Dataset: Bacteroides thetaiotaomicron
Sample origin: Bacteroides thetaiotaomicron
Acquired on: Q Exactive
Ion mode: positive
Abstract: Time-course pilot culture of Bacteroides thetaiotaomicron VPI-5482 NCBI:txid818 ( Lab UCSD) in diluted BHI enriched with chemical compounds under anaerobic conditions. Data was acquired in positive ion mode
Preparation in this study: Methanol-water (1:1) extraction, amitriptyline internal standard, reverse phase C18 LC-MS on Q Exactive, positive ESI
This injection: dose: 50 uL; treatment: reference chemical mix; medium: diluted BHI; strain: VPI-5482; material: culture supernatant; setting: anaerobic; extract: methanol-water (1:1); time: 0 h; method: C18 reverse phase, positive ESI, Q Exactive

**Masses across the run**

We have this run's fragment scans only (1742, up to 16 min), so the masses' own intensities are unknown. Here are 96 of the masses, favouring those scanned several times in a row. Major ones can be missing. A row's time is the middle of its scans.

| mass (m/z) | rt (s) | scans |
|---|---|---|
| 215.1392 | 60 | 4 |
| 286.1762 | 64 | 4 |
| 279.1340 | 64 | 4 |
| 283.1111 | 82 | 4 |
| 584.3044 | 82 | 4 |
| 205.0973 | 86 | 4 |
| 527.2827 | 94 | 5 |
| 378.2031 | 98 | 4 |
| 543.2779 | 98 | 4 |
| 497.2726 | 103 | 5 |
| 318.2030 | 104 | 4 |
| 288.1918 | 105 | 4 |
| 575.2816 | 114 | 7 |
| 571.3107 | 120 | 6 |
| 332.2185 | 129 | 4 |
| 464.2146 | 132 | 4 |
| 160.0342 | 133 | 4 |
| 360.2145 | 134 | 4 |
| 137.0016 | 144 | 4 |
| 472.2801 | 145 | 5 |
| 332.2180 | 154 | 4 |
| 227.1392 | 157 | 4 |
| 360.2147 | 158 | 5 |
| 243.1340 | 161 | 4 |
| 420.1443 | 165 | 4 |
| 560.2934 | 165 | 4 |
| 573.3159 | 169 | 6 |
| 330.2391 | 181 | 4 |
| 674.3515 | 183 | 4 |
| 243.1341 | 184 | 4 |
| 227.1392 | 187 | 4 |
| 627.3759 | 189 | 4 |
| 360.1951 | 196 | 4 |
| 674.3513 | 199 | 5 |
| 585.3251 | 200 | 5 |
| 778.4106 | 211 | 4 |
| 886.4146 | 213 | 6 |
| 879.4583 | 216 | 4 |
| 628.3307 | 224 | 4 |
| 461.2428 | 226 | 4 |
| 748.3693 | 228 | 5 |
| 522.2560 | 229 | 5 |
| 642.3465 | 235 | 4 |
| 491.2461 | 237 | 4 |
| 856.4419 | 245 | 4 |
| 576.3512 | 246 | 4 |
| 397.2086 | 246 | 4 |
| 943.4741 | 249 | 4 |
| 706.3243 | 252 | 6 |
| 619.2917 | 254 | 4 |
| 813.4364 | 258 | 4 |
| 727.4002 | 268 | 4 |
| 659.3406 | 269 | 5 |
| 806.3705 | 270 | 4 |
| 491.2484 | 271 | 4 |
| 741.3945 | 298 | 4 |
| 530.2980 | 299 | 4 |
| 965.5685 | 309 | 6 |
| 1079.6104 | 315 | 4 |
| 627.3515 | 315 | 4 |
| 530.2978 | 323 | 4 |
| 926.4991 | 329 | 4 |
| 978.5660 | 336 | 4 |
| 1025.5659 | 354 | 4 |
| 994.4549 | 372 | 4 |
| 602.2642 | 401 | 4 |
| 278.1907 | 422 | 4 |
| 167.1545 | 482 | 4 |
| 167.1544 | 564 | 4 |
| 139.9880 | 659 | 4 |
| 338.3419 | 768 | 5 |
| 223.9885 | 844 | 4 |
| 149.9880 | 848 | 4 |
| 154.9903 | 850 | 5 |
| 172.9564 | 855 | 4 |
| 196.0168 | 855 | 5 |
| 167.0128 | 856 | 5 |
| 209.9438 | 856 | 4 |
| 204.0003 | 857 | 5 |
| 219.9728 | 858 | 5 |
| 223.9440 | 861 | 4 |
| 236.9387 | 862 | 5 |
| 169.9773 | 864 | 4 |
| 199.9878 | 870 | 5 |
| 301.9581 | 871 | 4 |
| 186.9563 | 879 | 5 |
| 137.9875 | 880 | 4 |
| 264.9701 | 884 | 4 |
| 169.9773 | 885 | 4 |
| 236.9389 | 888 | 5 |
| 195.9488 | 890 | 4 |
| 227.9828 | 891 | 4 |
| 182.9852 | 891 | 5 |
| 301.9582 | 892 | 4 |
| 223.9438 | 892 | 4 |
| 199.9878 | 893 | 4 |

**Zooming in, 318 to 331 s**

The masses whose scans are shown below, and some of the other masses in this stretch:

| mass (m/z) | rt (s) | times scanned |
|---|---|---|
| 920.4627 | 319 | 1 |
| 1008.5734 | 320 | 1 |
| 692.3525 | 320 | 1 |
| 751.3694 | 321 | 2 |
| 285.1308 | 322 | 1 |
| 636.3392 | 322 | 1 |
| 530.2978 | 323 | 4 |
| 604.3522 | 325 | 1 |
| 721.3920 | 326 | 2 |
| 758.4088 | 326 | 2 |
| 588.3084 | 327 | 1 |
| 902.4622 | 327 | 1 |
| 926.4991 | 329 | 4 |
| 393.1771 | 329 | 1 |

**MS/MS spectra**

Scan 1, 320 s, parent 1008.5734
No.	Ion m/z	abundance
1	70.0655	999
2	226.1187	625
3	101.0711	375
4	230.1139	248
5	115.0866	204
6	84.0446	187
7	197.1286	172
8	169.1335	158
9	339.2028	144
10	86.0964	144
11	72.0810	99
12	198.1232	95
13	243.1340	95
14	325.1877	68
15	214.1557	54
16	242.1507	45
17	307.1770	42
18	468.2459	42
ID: Ion formula probably C46H78N11O14+.
Annotated peaks: 339.2028: C16H27N4O4+ | 307.1770: C15H23N4O3+ | 243.1340: C11H19N2O4+ | 242.1507: C11H20N3O3+ | 230.1139: C9H16N3O4+ | 226.1187: C10H16N3O3+ | 214.1557: C10H20N3O2+ | 198.1232: C9H16N3O2+ | 197.1286: C10H17N2O2+ | 169.1335: C9H17N2O+ | 115.0866: C5H11N2O+ | 101.0711: C4H9N2O+ | 86.0964: C5H12N+ | 84.0446: C4H6NO+ | 72.0810: C4H10N+ | 70.0655: C4H8N+

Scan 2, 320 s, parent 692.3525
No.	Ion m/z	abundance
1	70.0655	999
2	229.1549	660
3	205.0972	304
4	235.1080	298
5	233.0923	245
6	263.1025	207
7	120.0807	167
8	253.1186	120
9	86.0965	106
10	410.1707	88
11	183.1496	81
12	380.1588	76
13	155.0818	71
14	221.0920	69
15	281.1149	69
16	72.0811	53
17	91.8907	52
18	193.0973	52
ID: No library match. Candidate ion formulas, none certain: C36H51N3NaO9+ 0.14. By mass alone: 155.0818 C7H11N2O2+, 120.0807 C8H10N+, 86.0965 C5H12N+, 72.0811 C4H10N+, 70.0655 C4H8N+. Possible markers: 120.0807 (phenylalanine immonium), 70.0655 (proline immonium).

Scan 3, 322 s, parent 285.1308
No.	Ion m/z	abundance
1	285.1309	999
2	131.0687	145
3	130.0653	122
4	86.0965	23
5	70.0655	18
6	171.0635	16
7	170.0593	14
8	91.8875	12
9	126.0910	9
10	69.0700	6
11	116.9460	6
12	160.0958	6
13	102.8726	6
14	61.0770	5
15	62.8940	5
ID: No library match. No confident formula. By mass alone: 130.0653 C9H8N+, 126.0910 C7H12NO+, 86.0965 C5H12N+, 70.0655 C4H8N+. Possible markers: 130.0653 (indole methylene), 86.0965 (leucine or isoleucine immonium).

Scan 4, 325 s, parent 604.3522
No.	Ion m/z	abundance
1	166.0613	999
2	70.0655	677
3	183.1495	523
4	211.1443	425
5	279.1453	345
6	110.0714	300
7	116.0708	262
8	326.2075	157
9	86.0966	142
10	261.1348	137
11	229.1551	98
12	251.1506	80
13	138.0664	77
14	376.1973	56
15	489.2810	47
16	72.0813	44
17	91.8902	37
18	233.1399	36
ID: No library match. No confident formula. By mass alone: 138.0664 C6H8N3O+, 116.0708 C5H10NO2+, 110.0714 C5H8N3+, 86.0966 C5H12N+, 70.0655 C4H8N+. Possible markers: 110.0714 (histidine immonium), 70.0655 (proline immonium).

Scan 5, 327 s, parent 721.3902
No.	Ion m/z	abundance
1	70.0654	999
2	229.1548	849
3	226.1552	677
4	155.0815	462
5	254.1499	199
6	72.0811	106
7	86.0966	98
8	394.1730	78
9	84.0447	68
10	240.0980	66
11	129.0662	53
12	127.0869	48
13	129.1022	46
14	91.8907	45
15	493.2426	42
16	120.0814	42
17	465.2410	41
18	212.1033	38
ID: Ion formula probably C33H53N8O10+.
Annotated peaks: 493.2426: C26H37O9+ | 465.2410: C16H33N8O8+ | 394.1730: C17H24N5O6+ | 254.1499: C12H20N3O3+ | 240.0980: C10H14N3O4+ | 229.1548: C11H21N2O3+ | 226.1552: C11H20N3O2+ | 155.0815: C7H11N2O2+ | 129.1022: C6H13N2O+ | 129.0662: C5H9N2O2+ | 127.0869: C6H11N2O+ | 120.0814: C8H10N+ | 86.0966: C5H12N+ | 84.0447: C4H6NO+ | 72.0811: C4H10N+ | 70.0654: C4H8N+

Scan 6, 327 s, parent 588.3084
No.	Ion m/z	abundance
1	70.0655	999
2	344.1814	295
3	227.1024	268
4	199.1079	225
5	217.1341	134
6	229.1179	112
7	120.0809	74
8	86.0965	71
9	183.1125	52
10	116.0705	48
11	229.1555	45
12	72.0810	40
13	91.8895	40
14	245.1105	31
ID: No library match. No confident formula. By mass alone: 120.0809 C8H10N+, 86.0965 C5H12N+, 70.0655 C4H8N+. Possible markers: 70.0655 (proline immonium).

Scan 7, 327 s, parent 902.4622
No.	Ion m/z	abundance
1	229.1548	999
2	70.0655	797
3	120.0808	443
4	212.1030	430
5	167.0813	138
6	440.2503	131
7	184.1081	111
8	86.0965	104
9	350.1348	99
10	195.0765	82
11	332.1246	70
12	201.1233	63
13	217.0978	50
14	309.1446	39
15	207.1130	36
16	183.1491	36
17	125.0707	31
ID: Tentatively CCC(C)C(NC(=O)C1CCCN1C(=O)C(CC(N)=O)NC(=O)C1CCCN1C(=O)C(NC(=O)C(CC(=O)O)NC(=O)C(CO)NC(=O)C(N)Cc1ccccc1)C(C)CC)C(=O)O or a related isomer (C42H63N9O13, [M+H]+).
Chance of each structure for C42H63N9O13 [M+H]+: CCC(C)C(NC(=O)C1CCCN1C(=O)C(CC(N)=O)NC(=O)C1CCCN1C(=O)C(NC(=O)C(CC(=O)O)NC(=O)C(CO)NC(=O)C(N)Cc1ccccc1)C(C)CC)C(=O)O (0.28) | CCC(C)C(NC(=O)C(CC(=O)O)NC(=O)C(CO)NC(=O)C(N)Cc1ccccc1)C(=O)N1CCCC1C(=O)NC(CC(N)=O)C(=O)N1CCCC1C(=O)NC(CC(C)C)C(=O)O (in silico) (0.03) | none of these (0.69)
Annotated peaks: 350.1348: C16H20N3O6+ | 229.1548: C11H21N2O3+ | 217.0978: C12H13N2O2+ | 212.1030: C9H14N3O3+ | 201.1233: C9H17N2O3+ | 195.0765: C9H11N2O3+ | 184.1081: C8H14N3O2+ | 167.0813: C8H11N2O2+ | 120.0808: C8H10N+ | 86.0965: C5H12N+ | 70.0655: C4H8N+

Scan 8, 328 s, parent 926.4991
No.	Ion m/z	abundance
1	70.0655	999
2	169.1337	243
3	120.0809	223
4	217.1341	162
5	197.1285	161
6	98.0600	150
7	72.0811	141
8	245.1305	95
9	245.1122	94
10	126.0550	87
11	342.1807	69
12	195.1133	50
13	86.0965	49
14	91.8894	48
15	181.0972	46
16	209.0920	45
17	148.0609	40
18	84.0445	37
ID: Tentatively CCC(C)C(NC(=O)C(Cc1ccccc1)NC(=O)C1CCCN1C(=O)C1CCCN1C(=O)C(N)C(C)C)C(=O)NC(CCC(N)=O)C(=O)N1CCCC1C(=O)NC(CCC(=O)O)C(=O)O or a related isomer (C45H67N9O12, [M+H]+).
Chance of each structure for C45H67N9O12 [M+H]+: CCC(C)C(NC(=O)C(Cc1ccccc1)NC(=O)C1CCCN1C(=O)C1CCCN1C(=O)C(N)C(C)C)C(=O)NC(CCC(N)=O)C(=O)N1CCCC1C(=O)NC(CCC(=O)O)C(=O)O (0.15) | CC(C)CC(NC(=O)C(Cc1ccccc1)NC(=O)C1CCCN1C(=O)C1CCCN1C(=O)C(N)C(C)C)C(=O)NC(CCC(N)=O)C(=O)N1CCCC1C(=O)NC(CCC(=O)O)C(=O)O (in silico) (0.04) | none of these (0.81)
Annotated peaks: 342.1807: C19H24N3O3+ | 217.1341: C13H17N2O+ | 209.0920: C10H13N2O3+ | 197.1285: C10H17N2O2+ | 195.1133: C10H15N2O2+ | 181.0972: C9H13N2O2+ | 169.1337: C9H17N2O+ | 126.0550: C6H8NO2+ | 120.0809: C8H10N+ | 98.0600: C5H8NO+ | 86.0965: C5H12N+ | 72.0811: C4H10N+ | 70.0655: C4H8N+

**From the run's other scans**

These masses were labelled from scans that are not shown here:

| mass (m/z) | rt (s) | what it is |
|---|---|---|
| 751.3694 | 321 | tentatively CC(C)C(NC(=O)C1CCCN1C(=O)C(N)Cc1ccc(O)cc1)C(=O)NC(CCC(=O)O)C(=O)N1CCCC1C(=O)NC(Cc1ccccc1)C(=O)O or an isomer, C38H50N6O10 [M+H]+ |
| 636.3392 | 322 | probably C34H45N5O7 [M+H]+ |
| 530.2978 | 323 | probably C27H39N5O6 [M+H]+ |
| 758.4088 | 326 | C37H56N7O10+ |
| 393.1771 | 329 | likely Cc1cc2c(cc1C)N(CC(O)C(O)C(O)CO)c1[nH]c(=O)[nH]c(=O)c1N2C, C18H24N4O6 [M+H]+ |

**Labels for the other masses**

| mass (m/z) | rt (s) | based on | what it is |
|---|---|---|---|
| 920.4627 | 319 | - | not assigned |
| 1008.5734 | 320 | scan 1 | tentatively C46H78N11O14+ |
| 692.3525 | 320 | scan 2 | not assigned |
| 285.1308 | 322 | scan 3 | not assigned |
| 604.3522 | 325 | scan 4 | not assigned |
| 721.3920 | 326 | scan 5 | tentatively C33H53N8O10+ |
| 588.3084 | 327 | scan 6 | not assigned |
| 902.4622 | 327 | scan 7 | tentatively CCC(C)C(NC(=O)C1CCCN1C(=O)C(CC(N)=O)NC(=O)C1CCCN1C(=O)C(NC(=O)C(CC(=O)O)NC(=O)C(CO)NC(=O)C(N)Cc1ccccc1)C(C)CC)C(=O)O or an isomer, C42H63N9O13 [M+H]+ |
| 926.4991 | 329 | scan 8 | tentatively CCC(C)C(NC(=O)C(Cc1ccccc1)NC(=O)C1CCCN1C(=O)C1CCCN1C(=O)C(N)C(C)C)C(=O)NC(CCC(N)=O)C(=O)N1CCCC1C(=O)NC(CCC(=O)O)C(=O)O or an isomer, C45H67N9O12 [M+H]+ |